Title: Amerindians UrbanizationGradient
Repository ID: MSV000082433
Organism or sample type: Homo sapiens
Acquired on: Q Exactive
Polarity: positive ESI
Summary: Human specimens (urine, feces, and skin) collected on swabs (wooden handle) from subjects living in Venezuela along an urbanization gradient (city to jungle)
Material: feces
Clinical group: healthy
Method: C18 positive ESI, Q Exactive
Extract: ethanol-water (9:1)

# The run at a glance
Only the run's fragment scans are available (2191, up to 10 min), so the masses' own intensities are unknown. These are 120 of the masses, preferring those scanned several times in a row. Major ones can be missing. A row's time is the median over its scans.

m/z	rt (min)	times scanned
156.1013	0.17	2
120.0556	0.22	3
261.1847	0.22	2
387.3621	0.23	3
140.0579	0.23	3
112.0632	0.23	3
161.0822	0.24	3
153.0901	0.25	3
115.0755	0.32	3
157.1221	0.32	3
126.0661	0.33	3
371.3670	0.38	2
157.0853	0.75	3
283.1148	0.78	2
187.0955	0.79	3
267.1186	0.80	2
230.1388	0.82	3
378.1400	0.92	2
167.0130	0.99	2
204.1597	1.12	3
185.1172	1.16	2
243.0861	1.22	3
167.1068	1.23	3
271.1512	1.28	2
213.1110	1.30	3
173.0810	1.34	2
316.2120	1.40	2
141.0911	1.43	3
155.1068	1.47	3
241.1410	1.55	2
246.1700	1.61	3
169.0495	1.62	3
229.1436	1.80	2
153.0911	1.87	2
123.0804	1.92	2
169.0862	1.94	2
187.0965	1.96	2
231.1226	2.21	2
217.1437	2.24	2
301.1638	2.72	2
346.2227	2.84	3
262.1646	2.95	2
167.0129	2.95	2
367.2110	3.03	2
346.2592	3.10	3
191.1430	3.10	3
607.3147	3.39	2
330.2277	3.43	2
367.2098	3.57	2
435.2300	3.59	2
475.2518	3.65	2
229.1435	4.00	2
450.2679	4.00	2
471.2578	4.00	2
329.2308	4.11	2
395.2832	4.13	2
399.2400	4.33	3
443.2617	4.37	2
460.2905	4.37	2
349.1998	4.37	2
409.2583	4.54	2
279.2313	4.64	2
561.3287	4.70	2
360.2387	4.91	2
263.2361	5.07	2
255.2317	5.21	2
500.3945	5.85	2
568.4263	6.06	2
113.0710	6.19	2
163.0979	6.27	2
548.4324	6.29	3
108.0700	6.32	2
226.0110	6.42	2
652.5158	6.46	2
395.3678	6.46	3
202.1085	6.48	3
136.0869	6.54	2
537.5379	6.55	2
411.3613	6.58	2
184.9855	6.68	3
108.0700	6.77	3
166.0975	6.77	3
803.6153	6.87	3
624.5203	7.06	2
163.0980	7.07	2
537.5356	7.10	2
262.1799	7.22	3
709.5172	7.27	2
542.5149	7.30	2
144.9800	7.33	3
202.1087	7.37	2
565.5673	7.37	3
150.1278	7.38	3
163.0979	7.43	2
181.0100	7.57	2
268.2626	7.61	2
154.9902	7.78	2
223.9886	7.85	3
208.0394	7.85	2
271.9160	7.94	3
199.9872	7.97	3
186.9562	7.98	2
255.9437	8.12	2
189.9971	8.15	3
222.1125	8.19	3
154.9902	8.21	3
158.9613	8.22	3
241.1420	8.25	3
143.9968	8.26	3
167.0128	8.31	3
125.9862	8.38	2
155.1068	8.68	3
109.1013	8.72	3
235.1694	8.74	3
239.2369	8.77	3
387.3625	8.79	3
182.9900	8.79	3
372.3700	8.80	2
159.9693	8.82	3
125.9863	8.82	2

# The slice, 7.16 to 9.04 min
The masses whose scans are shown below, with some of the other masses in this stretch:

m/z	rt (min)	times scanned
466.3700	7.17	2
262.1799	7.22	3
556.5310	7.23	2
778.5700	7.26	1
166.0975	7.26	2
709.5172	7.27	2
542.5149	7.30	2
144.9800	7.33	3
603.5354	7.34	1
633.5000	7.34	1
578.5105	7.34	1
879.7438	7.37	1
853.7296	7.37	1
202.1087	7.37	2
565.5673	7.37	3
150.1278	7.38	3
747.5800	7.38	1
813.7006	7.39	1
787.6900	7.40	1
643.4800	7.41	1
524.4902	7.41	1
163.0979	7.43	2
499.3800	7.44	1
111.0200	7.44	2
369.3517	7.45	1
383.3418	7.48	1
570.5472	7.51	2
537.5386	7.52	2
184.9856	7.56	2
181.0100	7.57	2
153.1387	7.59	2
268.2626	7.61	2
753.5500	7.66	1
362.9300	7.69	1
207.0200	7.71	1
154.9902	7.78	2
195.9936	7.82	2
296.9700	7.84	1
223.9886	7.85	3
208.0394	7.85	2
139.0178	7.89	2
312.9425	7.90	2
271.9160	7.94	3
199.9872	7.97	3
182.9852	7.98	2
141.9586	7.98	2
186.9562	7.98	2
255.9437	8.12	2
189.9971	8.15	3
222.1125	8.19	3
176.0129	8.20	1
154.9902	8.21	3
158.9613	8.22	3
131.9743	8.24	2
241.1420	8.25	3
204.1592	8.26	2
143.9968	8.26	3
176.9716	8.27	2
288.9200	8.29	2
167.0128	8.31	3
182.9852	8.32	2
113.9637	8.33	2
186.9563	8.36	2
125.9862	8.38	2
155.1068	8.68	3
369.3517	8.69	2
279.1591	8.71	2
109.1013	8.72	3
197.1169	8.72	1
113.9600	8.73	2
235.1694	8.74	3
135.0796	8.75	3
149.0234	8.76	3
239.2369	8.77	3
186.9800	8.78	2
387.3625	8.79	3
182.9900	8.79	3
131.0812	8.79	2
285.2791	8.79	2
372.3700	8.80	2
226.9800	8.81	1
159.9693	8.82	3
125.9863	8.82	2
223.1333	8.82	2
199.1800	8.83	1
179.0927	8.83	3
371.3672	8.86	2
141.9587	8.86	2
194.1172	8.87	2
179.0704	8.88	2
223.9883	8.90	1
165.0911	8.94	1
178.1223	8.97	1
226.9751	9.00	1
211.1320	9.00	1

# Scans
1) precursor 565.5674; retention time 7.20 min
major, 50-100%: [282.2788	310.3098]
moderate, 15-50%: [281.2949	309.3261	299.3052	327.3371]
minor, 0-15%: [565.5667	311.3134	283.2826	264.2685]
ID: Likely N-[2-(hexadecanoylamino)ethyl]octadecanamide, CCCCCCCCCCCCCCCCCC(=O)NCCNC(=O)CCCCCCCCCCCCCCC or a close isomer (C36H72N2O2, [M+H]+). Likely class: Fatty Acyls.

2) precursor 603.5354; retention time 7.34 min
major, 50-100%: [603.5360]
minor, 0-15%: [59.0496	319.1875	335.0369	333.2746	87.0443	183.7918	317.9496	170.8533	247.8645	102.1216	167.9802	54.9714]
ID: Composition C39H71O4+; not identified further. A better scan would help confirm this.

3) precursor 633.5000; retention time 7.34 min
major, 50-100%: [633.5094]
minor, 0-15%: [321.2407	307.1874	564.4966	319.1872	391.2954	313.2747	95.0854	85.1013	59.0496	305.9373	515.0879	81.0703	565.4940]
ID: Small ions: 95.0854 C7H11+, 85.1013 C6H13+, 81.0703 C6H9+, 59.0496 C3H7O+.

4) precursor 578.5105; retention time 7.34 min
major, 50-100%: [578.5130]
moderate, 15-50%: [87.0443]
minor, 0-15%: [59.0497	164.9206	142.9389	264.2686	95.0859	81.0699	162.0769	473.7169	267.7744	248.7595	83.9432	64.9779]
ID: A weak lead: Cer 34:0;O3, C34H69NO4, [M+Na]+. Another ion of the same compound would help confirm this.

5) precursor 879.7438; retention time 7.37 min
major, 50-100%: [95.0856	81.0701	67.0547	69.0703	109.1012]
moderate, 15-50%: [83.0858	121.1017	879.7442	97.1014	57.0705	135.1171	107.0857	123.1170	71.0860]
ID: Fragment formulas: 95.0856 C7H11+, 81.0701 C6H9+. Ion C55H100NaO6+, likely [M+Na]+ of C55H100O6; structure open. Likely class: Glycerolipids.

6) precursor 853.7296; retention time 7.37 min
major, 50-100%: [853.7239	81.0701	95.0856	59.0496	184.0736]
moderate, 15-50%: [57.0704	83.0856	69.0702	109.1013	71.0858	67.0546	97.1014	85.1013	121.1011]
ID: Small ions: 95.0856 C7H11+, 83.0856 C6H11+, 81.0701 C6H9+, 59.0496 C3H7O+, 57.0704 C4H9+.

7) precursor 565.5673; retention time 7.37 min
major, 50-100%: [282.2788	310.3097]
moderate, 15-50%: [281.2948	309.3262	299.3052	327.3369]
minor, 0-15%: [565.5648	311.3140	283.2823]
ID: Likely N-[2-(hexadecanoylamino)ethyl]octadecanamide, CCCCCCCCCCCCCCCCCC(=O)NCCNC(=O)CCCCCCCCCCCCCCC or a close isomer (C36H72N2O2, [M+H]+). Likely class: Fatty Acyls.

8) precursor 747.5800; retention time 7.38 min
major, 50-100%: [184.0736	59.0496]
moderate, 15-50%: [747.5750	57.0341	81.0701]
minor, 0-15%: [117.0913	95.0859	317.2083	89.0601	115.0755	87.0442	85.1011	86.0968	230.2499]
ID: Small ions: 95.0859 C7H11+, 89.0601 C4H9O2+, 81.0701 C6H9+, 59.0496 C3H7O+, 57.0341 C3H5O+.

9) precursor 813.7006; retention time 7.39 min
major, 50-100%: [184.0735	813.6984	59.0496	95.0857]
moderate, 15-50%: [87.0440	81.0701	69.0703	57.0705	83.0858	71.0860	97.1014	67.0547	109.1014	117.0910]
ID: Small ions: 95.0857 C7H11+, 87.0440 C4H7O2+, 81.0701 C6H9+, 69.0703 C5H9+, 59.0496 C3H7O+.

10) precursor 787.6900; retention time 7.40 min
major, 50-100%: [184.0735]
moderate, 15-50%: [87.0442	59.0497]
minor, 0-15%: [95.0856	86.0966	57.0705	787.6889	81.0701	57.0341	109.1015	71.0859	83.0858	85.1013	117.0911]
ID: Small ions: 95.0856 C7H11+, 87.0442 C4H7O2+, 86.0966 C5H12N+, 59.0497 C3H7O+, 57.0705 C4H9+.

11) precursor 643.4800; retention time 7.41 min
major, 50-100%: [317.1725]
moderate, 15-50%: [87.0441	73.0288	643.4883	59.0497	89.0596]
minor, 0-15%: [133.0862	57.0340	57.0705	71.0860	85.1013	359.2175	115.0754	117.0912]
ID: Tentative composition C32H68NO11+. The selected precursor is its M+1 isotope peak.

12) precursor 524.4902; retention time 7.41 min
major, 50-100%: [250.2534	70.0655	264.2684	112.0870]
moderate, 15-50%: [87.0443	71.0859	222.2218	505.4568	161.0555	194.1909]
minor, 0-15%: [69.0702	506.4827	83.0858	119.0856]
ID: Small ions: 87.0443 C4H7O2+, 83.0858 C6H11+, 71.0859 C5H11+, 70.0655 C4H8N+, 69.0702 C5H9+. Possible markers: 70.0655 (proline immonium).

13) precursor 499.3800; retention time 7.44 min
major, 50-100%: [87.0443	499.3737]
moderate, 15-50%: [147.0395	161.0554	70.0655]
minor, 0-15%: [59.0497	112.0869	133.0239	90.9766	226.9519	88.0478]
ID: Small ions: 87.0443 C4H7O2+, 70.0655 C4H8N+, 59.0497 C3H7O+. Possible markers: 70.0655 (proline immonium).

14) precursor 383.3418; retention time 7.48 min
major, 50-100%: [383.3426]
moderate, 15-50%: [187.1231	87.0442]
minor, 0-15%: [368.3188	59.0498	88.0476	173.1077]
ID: Composition C26H43N2+; not identified further.

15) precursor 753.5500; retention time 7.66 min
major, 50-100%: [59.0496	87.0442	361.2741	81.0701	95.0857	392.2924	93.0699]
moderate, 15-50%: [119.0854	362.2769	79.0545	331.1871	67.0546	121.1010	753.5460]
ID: Small ions: 95.0857 C7H11+, 93.0699 C7H9+, 87.0442 C4H7O2+, 81.0701 C6H9+, 59.0496 C3H7O+.

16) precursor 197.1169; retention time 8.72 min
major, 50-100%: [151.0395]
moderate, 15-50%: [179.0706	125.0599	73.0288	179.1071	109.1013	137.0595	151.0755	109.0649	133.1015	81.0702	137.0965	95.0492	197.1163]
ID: Neutral losses: H2O to 179.1071, C2H6O to 151.0755, C2H4O2 to 137.0965. Fragment formulas: 125.0599 C7H9O2+, 73.0288 C3H5O2+. Composition C11H17O3+; not identified further.
Ranked candidates for C11H16O3 [M+H]+:
- Loliolide, CC1(C)CC(O)CC2(C)OC(=O)C=C12, p=10%
- none of these, p=90%

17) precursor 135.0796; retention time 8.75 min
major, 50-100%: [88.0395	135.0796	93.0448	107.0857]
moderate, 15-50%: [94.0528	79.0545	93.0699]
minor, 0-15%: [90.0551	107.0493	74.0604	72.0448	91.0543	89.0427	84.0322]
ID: Neutral losses: CO to 107.0857, C2H4 to 107.0493, C2H2O to 93.0699. Tentative composition C9H11O+. Another ion of the same compound would help confirm this.

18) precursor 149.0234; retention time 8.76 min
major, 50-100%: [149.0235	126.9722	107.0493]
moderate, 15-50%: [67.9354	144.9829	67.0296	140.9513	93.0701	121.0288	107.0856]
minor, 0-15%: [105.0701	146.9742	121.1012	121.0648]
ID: Neutral losses: CO to 121.0288. Tentative composition C8H5O3+. A better scan would help confirm this. Some main peaks are unassigned, so the spectrum may be mixed.

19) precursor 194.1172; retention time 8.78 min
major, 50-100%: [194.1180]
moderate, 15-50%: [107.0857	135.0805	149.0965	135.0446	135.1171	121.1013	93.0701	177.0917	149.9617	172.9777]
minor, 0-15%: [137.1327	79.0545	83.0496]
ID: Neutral losses: NH3 to 177.0917, CH3NO to 149.0965, C3H9N to 135.0446. Composition C11H16NO2+; not identified further. A better scan would help confirm this.

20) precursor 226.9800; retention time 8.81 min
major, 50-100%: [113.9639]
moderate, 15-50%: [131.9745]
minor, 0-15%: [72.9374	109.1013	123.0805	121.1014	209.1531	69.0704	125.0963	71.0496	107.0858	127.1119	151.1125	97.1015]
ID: Likely iron adduct ion: FeC8H10NOCl+.

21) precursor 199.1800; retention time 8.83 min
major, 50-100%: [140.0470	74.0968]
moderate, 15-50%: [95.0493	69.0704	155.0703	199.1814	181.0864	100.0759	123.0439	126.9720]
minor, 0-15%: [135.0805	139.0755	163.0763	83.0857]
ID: Ion C11H23N2O+, likely [M+H]+ of C11H22N2O; structure open. Some main peaks are unassigned, so the spectrum may be mixed.

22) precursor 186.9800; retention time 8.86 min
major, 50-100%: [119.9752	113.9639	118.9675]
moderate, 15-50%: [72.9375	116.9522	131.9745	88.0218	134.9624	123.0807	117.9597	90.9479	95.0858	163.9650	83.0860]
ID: Likely inorganic or metal-containing ion.

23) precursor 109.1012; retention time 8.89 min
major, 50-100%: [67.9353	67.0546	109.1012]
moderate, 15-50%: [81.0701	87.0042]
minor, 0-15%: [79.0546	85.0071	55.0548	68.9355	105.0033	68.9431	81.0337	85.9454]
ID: Neutral losses: C2H4 to 81.0701, C3H6 to 67.0546. Composition C8H13+; not identified further.
Ranked candidates for C8H12 [M+H]+:
- 4-Vinylcyclohexene, C=CC1CC=CCC1, p=6%
- 1,3-Octadiene, C1=CCCCCC=C1, p=4%
- none of these, p=90%

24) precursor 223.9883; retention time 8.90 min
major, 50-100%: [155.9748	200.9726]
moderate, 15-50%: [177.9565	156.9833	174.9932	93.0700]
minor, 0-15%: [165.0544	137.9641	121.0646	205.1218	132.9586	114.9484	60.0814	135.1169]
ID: Likely inorganic or metal-containing ion.

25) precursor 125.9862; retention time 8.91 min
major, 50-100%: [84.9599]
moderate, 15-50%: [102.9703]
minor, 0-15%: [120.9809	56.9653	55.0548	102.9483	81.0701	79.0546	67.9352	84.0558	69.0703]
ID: Likely calcium adduct ion: CaC3H4NO2+.

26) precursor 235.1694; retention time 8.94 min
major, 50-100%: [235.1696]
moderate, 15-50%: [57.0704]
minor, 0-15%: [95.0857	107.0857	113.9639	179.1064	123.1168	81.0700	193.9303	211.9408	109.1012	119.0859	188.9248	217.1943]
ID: Neutral losses: C4H8 to 179.1064. Ion C15H23O2+, likely [M+H]+ of C15H22O2; structure open.

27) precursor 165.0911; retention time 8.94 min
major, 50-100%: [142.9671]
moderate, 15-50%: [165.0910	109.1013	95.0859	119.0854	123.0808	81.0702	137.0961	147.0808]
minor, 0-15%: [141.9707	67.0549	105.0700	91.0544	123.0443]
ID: Neutral losses: H2O to 147.0808, CO to 137.0961, CH2O2 to 119.0854, C2H4O2 to 105.0700. Composition C10H13O2+; not identified further.

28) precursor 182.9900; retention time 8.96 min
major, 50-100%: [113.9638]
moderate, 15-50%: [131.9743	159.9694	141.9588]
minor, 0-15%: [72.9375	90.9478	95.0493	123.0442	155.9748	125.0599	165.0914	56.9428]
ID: Likely inorganic or metal-containing ion. A better scan would help confirm this.

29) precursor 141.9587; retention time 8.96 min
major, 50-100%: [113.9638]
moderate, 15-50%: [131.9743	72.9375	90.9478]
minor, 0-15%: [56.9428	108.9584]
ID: Likely inorganic or metal-containing ion.

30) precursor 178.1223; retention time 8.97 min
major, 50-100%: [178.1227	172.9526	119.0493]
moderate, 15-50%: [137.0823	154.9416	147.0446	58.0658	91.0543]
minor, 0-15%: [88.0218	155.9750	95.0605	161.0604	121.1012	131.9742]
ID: Neutral losses: C3H9N to 119.0493. Tentative composition C11H16NO+. This spectrum alone may not be enough to confirm it.

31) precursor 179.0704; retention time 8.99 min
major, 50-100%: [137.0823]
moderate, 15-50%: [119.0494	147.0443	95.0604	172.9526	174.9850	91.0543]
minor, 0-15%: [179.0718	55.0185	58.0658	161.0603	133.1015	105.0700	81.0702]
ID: Neutral losses: H2O to 161.0603, CH4O to 147.0443, C2H4O2 to 119.0494, C2H2O3 to 105.0700. Composition C10H11O3+; not identified further.

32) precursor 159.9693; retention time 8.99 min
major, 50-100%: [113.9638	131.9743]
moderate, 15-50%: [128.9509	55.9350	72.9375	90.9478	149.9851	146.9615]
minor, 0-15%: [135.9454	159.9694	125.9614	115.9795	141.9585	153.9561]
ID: Likely inorganic or metal-containing ion.

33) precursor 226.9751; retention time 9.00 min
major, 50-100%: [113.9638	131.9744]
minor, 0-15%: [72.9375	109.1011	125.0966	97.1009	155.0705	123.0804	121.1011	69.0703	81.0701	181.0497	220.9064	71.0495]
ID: Likely iron adduct ion: FeC6H7N2O4+.

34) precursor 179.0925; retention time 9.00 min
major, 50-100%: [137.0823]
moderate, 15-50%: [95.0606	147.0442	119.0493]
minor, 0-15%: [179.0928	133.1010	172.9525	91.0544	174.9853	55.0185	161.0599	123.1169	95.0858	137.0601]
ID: Neutral losses: C2H2O to 137.0823. Tentative composition C8H11N4O+. This spectrum alone may not be enough to confirm it.

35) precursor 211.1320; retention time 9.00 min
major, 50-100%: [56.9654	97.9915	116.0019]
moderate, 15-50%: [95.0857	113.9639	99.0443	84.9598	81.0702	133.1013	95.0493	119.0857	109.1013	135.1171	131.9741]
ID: Tentative composition C12H19O3+.

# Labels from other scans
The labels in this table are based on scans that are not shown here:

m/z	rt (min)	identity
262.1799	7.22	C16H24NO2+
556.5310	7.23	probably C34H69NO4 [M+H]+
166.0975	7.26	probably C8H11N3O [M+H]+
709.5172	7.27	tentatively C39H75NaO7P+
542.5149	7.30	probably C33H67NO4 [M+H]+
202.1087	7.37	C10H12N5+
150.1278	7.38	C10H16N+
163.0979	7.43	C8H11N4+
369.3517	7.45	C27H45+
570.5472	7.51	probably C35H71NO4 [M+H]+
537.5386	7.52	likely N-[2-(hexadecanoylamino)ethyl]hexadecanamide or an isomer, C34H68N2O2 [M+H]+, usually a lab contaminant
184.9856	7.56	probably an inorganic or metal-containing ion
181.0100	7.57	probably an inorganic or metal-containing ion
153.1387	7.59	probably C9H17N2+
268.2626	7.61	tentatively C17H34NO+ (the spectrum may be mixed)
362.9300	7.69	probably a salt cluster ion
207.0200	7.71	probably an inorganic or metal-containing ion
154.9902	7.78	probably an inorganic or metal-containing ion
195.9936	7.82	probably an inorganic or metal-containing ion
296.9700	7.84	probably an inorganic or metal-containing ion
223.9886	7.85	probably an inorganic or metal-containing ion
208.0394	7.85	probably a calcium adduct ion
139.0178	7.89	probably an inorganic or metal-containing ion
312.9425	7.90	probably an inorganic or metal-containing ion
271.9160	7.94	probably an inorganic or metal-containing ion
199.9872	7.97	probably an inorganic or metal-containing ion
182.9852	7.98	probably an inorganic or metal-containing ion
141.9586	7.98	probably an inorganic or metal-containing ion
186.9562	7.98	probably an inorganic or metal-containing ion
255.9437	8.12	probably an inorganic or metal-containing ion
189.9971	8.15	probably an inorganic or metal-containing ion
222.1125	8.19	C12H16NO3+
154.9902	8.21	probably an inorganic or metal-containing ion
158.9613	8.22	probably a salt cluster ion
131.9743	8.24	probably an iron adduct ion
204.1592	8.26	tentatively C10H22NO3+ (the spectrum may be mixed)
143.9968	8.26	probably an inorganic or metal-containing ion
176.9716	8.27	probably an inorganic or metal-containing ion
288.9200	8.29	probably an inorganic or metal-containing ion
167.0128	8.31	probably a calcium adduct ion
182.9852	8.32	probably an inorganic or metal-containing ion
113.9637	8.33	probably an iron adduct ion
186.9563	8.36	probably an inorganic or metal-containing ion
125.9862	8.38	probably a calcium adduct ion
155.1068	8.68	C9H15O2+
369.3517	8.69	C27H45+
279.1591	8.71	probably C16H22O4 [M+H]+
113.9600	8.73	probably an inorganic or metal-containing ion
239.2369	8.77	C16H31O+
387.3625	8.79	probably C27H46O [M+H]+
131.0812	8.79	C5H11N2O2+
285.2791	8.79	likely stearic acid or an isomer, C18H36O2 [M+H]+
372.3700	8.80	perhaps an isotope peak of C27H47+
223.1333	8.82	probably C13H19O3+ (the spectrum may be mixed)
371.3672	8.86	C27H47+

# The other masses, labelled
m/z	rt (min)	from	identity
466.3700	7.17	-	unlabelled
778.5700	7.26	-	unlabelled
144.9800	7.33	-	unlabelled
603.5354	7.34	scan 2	probably C39H71O4+
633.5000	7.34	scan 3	unlabelled
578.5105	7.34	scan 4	tentatively Cer 34:0;O3, C34H69NO4 [M+Na]+
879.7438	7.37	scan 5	probably C55H100O6 [M+Na]+
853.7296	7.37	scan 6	unlabelled
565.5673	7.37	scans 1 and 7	likely N-[2-(hexadecanoylamino)ethyl]octadecanamide or an isomer, C36H72N2O2 [M+H]+, usually a lab contaminant
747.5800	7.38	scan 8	unlabelled
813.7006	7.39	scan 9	unlabelled
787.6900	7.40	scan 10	unlabelled
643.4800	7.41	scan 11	perhaps an isotope peak of C32H68NO11+
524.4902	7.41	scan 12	unlabelled
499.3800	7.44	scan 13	unlabelled
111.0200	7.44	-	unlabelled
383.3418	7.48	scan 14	C26H43N2+
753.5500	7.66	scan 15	unlabelled
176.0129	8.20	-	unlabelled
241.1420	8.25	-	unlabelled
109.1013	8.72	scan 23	C8H13+
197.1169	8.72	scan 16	C11H17O3+
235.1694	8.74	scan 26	probably C15H22O2 [M+H]+
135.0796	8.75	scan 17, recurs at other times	tentatively C9H11O+ (perhaps background, or a peak's tail)
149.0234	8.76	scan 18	tentatively C8H5O3+ (the spectrum may be mixed)
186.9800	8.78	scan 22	probably an inorganic or metal-containing ion
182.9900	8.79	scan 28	probably an inorganic or metal-containing ion
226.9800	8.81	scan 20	probably an iron adduct ion
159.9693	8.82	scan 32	probably an inorganic or metal-containing ion
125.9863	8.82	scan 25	probably a calcium adduct ion
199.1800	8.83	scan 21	probably C11H22N2O [M+H]+ (the spectrum may be mixed)
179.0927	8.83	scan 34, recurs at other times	tentatively C8H11N4O+ (perhaps background, or a peak's tail)
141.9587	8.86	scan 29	probably an inorganic or metal-containing ion
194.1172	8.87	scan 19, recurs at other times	probably C11H16NO2+ (perhaps background, or a peak's tail)
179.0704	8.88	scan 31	probably C10H11O3+
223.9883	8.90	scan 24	probably an inorganic or metal-containing ion
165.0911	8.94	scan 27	C10H13O2+
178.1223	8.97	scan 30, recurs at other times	tentatively C11H16NO+ (perhaps background, or a peak's tail)
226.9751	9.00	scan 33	probably an iron adduct ion
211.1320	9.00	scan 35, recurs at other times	tentatively C12H19O3+ (perhaps background, or a peak's tail)